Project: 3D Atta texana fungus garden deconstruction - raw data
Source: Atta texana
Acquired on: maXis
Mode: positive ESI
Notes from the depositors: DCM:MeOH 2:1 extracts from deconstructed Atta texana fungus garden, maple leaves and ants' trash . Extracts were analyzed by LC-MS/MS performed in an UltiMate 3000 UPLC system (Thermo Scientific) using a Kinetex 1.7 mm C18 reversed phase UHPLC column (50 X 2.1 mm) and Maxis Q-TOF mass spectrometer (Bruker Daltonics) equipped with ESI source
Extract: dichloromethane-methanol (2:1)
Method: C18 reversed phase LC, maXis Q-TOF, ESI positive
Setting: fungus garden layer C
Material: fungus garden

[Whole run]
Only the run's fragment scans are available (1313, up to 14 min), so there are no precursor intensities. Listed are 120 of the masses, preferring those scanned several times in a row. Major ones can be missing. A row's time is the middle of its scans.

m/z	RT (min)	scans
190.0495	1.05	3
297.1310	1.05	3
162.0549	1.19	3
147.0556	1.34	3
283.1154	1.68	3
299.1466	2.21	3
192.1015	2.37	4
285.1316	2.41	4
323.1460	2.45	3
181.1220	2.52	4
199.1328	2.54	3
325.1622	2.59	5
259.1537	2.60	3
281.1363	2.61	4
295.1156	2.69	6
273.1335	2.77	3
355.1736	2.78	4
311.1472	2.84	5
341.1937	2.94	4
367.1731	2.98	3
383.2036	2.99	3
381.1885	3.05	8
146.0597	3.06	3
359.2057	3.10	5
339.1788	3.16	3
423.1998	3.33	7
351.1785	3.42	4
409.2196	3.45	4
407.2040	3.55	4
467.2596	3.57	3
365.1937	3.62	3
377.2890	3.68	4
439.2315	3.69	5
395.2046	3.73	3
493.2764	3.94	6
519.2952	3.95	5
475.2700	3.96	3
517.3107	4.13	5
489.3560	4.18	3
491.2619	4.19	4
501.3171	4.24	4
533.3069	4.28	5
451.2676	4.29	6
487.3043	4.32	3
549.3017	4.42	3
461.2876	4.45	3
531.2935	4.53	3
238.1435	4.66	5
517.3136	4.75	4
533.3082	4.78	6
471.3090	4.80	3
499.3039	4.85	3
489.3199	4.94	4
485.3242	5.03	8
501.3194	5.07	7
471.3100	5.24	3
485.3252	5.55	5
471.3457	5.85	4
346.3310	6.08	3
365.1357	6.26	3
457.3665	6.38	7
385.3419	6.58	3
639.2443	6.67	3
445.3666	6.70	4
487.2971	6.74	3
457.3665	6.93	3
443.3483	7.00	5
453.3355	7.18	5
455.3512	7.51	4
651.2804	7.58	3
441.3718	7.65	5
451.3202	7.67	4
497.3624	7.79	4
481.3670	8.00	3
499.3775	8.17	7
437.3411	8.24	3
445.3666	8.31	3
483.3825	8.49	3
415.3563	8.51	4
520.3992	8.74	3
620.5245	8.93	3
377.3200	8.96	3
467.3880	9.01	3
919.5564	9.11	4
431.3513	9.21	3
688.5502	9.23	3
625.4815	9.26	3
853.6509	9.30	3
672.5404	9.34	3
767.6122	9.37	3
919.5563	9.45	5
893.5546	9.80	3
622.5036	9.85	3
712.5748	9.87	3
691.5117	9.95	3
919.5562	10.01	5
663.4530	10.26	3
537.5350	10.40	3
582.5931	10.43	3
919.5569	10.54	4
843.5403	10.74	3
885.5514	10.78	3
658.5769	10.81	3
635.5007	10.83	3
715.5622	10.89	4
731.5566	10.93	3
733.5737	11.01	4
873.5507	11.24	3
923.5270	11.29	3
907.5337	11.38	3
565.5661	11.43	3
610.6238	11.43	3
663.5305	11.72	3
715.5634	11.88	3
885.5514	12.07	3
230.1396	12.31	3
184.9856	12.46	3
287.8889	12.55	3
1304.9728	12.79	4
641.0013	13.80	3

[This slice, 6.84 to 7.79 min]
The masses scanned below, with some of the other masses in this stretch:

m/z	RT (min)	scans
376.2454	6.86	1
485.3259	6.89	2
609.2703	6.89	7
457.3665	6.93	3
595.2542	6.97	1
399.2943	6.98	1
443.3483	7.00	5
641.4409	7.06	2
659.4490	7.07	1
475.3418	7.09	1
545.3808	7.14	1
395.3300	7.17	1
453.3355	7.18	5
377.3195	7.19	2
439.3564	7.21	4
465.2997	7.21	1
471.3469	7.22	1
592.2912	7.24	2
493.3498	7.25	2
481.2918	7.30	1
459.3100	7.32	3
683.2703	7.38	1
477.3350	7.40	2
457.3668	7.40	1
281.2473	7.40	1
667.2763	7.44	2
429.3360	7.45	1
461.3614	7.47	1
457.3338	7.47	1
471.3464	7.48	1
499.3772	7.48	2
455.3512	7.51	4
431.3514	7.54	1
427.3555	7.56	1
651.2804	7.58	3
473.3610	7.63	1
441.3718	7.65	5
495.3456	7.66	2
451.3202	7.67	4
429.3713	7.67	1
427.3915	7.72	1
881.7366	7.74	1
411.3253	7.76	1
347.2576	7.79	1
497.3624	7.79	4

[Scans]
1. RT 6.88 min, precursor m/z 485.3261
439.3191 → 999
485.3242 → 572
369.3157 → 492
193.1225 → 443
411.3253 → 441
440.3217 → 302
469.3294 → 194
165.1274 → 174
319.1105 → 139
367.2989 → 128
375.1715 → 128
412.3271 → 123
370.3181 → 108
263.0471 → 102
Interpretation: The ion is C30H45O5+.
Fragment ions: 165.1274: C11H17O+; 193.1225: C12H17O2+; 367.2989: C26H39O+; 369.3157: C26H41O+; 411.3253: C28H43O2+; 439.3191: C29H43O3+; 485.3242: precursor

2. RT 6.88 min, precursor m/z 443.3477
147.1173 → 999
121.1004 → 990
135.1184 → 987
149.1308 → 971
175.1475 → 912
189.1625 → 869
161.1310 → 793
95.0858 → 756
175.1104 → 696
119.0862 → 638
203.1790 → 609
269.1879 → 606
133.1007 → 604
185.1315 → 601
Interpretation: Tentative composition C27H48NaO3+. Likely class: Steroids and steroid derivatives.
Fragment ions: 95.0858: C7H11+; 119.0862: C9H11+; 175.1475: C13H19+; 185.1315: C14H17+; 203.1790: C15H23+; 269.1879: C17H26NaO+

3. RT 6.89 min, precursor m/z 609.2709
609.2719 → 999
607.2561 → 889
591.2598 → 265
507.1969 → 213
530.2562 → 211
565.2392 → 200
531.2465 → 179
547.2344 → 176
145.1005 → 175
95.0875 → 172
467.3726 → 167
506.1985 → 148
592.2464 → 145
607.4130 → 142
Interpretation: Tentative composition C35H37N4O6+.

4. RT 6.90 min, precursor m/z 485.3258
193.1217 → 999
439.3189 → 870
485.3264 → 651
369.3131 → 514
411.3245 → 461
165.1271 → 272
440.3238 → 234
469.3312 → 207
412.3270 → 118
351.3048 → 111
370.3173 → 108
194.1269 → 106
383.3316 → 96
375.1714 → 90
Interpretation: The ion is C30H45O5+.
Fragment ions: 165.1271: C11H17O+; 193.1217: C12H17O2+; 351.3048: C26H39+; 369.3131: C26H41O+; 383.3316: C27H43O+; 411.3245: C28H43O2+; 439.3189: C29H43O3+; 485.3264: precursor

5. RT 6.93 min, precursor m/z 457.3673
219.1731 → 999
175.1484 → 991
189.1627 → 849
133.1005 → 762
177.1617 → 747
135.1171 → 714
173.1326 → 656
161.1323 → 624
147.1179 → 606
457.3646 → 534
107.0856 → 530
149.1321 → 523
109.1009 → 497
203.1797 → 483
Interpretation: The ion is C30H49O3+. A better scan would help confirm this.
Fragment ions: 107.0856: C8H11+; 109.1009: C8H13+; 135.1171: C10H15+; 149.1321: C11H17+; 161.1323: C12H17+; 175.1484: C13H19+; 189.1627: C14H21+; 203.1797: C15H23+; 219.1731: C15H23O+; 457.3646: precursor

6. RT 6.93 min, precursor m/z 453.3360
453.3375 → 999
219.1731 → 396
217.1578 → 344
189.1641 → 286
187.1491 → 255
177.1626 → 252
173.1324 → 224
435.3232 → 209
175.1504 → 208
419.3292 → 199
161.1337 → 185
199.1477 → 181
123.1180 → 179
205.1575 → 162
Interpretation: The ion is C30H45O3+.

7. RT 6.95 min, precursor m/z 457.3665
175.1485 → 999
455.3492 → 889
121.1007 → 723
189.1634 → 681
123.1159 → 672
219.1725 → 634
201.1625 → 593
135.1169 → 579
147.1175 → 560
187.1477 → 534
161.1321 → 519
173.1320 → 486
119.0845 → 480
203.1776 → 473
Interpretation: The ion is C30H49O3+.
Fragment ions: 119.0845: C9H11+; 123.1159: C9H15+; 135.1169: C10H15+; 161.1321: C12H17+; 175.1485: C13H19+; 187.1477: C14H19+; 189.1634: C14H21+

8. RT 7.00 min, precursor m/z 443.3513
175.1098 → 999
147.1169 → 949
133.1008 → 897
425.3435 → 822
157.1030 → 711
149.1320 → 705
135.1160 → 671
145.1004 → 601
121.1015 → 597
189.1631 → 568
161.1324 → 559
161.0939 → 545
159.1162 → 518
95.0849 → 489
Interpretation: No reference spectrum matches. No formula scored well. Fragments with one fitting formula: 161.1324 C12H17+, 159.1162 C12H15+, 149.1320 C11H17+, 135.1160 C10H15+, 95.0849 C7H11+.

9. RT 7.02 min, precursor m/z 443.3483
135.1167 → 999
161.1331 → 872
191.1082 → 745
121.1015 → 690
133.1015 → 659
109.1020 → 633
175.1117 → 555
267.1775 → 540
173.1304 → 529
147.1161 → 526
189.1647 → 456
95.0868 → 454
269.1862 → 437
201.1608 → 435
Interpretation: The ion is C27H48NaO3+.
Fragment ions: 109.1020: C8H13+; 135.1167: C10H15+; 161.1331: C12H17+; 175.1117: C12H15O+; 269.1862: C17H26NaO+

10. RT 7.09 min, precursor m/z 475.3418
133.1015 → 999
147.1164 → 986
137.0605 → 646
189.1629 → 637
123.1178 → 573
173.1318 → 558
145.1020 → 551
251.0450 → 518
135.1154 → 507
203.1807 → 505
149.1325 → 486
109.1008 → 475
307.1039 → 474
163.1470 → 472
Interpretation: The ion is C29H47O5+.
Fragment ions: 109.1008: C8H13+; 137.0605: C8H9O2+; 149.1325: C11H17+; 163.1470: C12H19+; 189.1629: C14H21+

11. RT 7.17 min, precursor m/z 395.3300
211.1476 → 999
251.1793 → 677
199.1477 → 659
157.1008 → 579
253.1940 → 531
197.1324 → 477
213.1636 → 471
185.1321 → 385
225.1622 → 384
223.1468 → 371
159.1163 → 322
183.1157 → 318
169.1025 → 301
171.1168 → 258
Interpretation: The ion is C28H43O+.
Fragment ions: 157.1008: C12H13+; 159.1163: C12H15+; 171.1168: C13H15+; 183.1157: C14H15+; 185.1321: C14H17+; 197.1324: C15H17+; 199.1477: C15H19+; 211.1476: C16H19+; 213.1636: C16H21+; 223.1468: C17H19+; 251.1793: C19H23+; 253.1940: C19H25+
Chance of each structure: Cerevisterol, CC(C)C(C)C=CC(C)C1CCC2C3=CC(O)C4(O)CC(O)CCC4(C)C3CCC21C as [M+H-2H2O]+ (0.16); ergosta-5,7,22,24(28)-tetraen-3beta-ol, C=C(C=CC(C)C1CCC2C3=CC=C4CC(O)CCC4(C)C3CCC21C)C(C)C as [M+H]+ (0.14); 2beta,3beta,12alpha-trihydroxyergosta-7,22-diene, CC(C)C(C)C=CC(C)C1CCC2C3=CCC4CC(O)C(O)CC4(C)C3CC(O)C21C as [M+H-2H2O]+ (0.06); none of these (0.64)

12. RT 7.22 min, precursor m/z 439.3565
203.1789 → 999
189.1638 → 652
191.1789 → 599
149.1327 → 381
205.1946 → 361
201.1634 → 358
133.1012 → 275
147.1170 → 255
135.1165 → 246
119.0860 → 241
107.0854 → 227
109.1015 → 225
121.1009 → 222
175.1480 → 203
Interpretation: The ion is C30H47O2+. Likely class: Prenol lipids.
Fragment ions: 107.0854: C8H11+; 109.1015: C8H13+; 119.0860: C9H11+; 135.1165: C10H15+; 149.1327: C11H17+; 175.1480: C13H19+; 189.1638: C14H21+; 191.1789: C14H23+; 201.1634: C15H21+; 203.1789: C15H23+; 205.1946: C15H25+

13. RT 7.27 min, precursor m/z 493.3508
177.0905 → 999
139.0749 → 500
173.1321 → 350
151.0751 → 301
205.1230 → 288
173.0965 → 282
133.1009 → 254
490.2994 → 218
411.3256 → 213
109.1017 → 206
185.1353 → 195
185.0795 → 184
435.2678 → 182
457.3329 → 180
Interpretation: The ion is C29H49O6+.
Fragment ions: 109.1017: C8H13+; 139.0749: C8H11O2+; 151.0751: C9H11O2+; 173.0965: C12H13O+; 177.0905: C11H13O2+; 205.1230: C13H17O2+; 411.3256: C28H43O2+; 457.3329: C29H45O4+

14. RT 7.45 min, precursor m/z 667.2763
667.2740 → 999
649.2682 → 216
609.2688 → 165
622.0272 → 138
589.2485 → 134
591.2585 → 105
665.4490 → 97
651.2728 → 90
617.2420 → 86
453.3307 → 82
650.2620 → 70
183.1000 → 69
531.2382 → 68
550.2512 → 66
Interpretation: Tentative composition C37H39N4O8+.

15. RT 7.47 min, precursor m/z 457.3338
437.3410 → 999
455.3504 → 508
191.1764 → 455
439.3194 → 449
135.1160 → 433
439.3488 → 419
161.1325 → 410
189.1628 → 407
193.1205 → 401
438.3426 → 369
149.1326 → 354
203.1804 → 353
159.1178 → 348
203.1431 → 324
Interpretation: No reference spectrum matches. No formula scored well. Fragments with one fitting formula: 161.1325 C12H17+, 149.1326 C11H17+, 135.1160 C10H15+.

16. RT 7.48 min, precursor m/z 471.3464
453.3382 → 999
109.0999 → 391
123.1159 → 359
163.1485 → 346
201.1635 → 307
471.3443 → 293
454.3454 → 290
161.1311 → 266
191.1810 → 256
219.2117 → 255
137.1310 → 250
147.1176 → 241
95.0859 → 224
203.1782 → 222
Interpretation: The ion is C30H47O4+.
Fragment ions: 95.0859: C7H11+; 123.1159: C9H15+; 163.1485: C12H19+; 201.1635: C15H21+; 203.1782: C15H23+; 219.2117: C16H27+; 453.3382: C30H45O3+; 454.3454: C30H46O3+•; 471.3443: precursor

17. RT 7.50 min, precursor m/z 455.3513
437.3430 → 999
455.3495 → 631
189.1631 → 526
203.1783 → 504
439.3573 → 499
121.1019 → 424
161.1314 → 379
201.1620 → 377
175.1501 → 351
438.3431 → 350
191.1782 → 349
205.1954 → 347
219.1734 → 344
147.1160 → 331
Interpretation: Likely formula C30H46O3 ([M+H]+, ion C30H47O3+).
Fragment ions: 161.1314: C12H17+; 189.1631: C14H21+; 203.1783: C15H23+; 205.1954: C15H25+; 219.1734: C15H23O+; 437.3430: C30H45O2+; 455.3495: precursor

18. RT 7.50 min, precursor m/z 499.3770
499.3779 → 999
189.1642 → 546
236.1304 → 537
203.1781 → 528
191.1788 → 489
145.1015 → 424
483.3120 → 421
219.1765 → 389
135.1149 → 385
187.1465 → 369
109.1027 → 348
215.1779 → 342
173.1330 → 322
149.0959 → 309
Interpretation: The ion is C32H51O4+.

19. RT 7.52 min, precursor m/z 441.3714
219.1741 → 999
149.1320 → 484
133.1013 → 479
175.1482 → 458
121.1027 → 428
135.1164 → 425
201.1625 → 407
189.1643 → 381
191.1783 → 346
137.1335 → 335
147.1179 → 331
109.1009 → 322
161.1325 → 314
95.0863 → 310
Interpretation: Likely formula C30H48O2 ([M+H]+, ion C30H49O2+).
Fragment ions: 95.0863: C7H11+; 109.1009: C8H13+; 135.1164: C10H15+; 149.1320: C11H17+; 161.1325: C12H17+; 175.1482: C13H19+; 189.1643: C14H21+; 191.1783: C14H23+; 219.1741: C15H23O+

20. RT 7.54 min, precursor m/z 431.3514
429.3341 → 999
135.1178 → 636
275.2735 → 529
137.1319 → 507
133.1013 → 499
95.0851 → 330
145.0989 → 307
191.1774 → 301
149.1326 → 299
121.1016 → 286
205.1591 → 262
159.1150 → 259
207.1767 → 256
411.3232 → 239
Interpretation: The ion is C28H47O3+.

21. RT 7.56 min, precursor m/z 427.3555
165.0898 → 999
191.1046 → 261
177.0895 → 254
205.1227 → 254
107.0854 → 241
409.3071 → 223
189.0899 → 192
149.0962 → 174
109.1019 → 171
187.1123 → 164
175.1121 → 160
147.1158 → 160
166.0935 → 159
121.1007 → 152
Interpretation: Tentative composition C29H47O2+.

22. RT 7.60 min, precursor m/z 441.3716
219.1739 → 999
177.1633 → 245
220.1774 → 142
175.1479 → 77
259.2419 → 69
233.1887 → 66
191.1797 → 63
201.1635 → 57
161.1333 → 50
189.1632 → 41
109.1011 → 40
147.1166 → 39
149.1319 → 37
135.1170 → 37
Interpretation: The ion is C30H49O2+.
Fragment ions: 161.1333: C12H17+; 175.1479: C13H19+; 177.1633: C13H21+; 189.1632: C14H21+; 191.1797: C14H23+; 201.1635: C15H21+; 219.1739: C15H23O+; 233.1887: C16H25O+; 259.2419: C19H31+

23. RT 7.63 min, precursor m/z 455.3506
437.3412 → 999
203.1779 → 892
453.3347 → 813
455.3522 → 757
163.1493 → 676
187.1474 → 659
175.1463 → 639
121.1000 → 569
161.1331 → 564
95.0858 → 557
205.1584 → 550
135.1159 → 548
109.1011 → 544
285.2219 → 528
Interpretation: The ion is C30H47O3+. A better scan would help confirm this.
Fragment ions: 95.0858: C7H11+; 109.1011: C8H13+; 135.1159: C10H15+; 161.1331: C12H17+; 187.1474: C14H19+; 205.1584: C14H21O+; 285.2219: C20H29O+; 437.3412: C30H45O2+; 455.3522: precursor

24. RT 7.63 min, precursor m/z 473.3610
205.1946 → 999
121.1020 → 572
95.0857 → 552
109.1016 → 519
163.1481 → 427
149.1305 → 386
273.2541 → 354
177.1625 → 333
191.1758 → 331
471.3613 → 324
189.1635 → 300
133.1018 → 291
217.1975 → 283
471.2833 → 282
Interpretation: The ion is C30H49O4+.

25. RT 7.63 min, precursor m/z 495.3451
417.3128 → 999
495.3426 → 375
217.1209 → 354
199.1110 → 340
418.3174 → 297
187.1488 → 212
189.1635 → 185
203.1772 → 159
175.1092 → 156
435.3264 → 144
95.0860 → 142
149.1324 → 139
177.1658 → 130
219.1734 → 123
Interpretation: The ion is C32H47O4+. A better scan would help confirm this.
Fragment ions: 95.0860: C7H11+; 149.1324: C11H17+; 187.1488: C14H19+; 189.1635: C14H21+; 199.1110: C14H15O+; 219.1734: C15H23O+; 417.3128: C30H41O+; 435.3264: C30H43O2+; 495.3426: precursor

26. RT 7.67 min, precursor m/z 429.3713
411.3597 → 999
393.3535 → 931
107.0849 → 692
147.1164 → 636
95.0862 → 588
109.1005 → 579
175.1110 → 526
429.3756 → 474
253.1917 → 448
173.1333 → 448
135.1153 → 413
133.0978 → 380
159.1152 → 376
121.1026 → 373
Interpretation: The ion is C29H49O2+.

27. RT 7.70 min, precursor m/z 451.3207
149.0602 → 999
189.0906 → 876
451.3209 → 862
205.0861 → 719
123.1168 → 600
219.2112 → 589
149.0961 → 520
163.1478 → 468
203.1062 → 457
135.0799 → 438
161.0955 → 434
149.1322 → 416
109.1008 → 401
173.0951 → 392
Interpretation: Tentative composition C30H43O3+.
Fragment ions: 109.1008: C8H13+; 123.1168: C9H15+; 135.0799: C9H11O+; 149.0602: C9H9O2+; 149.0961: C10H13O+; 149.1322: C11H17+; 161.0955: C11H13O+; 163.1478: C12H19+; 173.0951: C12H13O+; 189.0906: C12H13O2+; 203.1062: C13H15O2+; 205.0861: C12H13O3+; 219.2112: C16H27+; 451.3209: precursor

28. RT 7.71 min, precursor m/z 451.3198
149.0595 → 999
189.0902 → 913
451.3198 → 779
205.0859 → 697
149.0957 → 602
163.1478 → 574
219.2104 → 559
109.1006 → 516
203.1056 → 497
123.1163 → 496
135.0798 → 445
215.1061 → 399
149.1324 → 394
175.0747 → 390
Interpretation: Tentative composition C30H43O3+.
Fragment ions: 109.1006: C8H13+; 123.1163: C9H15+; 135.0798: C9H11O+; 149.0595: C9H9O2+; 149.0957: C10H13O+; 149.1324: C11H17+; 163.1478: C12H19+; 175.0747: C11H11O2+; 189.0902: C12H13O2+; 203.1056: C13H15O2+; 205.0859: C12H13O3+; 215.1061: C14H15O2+; 219.2104: C16H27+; 451.3198: precursor

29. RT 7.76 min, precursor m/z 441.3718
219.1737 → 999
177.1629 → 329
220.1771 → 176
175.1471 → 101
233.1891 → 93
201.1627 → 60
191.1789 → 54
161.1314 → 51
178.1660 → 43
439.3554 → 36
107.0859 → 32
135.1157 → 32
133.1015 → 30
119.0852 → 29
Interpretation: The ion is C30H49O2+.
Fragment ions: 161.1314: C12H17+; 175.1471: C13H19+; 177.1629: C13H21+; 191.1789: C14H23+; 201.1627: C15H21+; 219.1737: C15H23O+; 233.1891: C16H25O+

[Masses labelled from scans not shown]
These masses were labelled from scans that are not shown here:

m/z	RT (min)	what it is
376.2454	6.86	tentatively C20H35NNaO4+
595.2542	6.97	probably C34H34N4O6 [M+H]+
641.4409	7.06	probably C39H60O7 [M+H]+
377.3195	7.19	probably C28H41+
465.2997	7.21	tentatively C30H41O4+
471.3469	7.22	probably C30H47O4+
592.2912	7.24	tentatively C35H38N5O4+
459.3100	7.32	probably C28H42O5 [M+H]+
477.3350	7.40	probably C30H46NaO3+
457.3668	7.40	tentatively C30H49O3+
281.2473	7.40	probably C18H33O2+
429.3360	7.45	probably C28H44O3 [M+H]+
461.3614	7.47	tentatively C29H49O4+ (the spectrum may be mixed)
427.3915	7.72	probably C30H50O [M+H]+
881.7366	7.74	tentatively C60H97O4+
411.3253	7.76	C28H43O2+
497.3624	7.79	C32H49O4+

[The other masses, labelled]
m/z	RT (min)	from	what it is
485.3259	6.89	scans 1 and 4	C30H45O5+
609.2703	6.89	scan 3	tentatively C35H37N4O6+
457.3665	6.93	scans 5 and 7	probably C30H49O3+
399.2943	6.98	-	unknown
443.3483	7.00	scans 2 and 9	tentatively C27H48NaO3+
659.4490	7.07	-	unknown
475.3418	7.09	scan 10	C29H47O5+
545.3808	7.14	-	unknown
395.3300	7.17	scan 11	C28H43O+
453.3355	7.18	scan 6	probably C30H45O3+
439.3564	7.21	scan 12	C30H47O2+
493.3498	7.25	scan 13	C29H49O6+
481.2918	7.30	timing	probably [M+Na]+ of the molecule that gives 459.3100 (C28H42O5)
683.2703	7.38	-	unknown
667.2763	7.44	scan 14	tentatively C37H39N4O8+
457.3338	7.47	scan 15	unknown
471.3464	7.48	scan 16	C30H47O4+
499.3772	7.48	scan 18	probably C32H51O4+
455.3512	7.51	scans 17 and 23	probably C30H46O3 [M+H]+
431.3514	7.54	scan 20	probably C28H47O3+
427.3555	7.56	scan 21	tentatively C29H47O2+
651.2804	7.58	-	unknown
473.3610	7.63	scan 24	probably C30H49O4+
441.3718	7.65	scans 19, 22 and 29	probably C30H48O2 [M+H]+
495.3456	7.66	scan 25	probably C32H47O4+
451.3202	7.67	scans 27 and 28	tentatively C30H43O3+
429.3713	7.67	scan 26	probably C29H49O2+
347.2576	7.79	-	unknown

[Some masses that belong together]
- At 7.32 min, 2 masses probably come from one molecule, C28H42O5: 459.3100 [M+H]+ and 481.2918 [M+Na]+.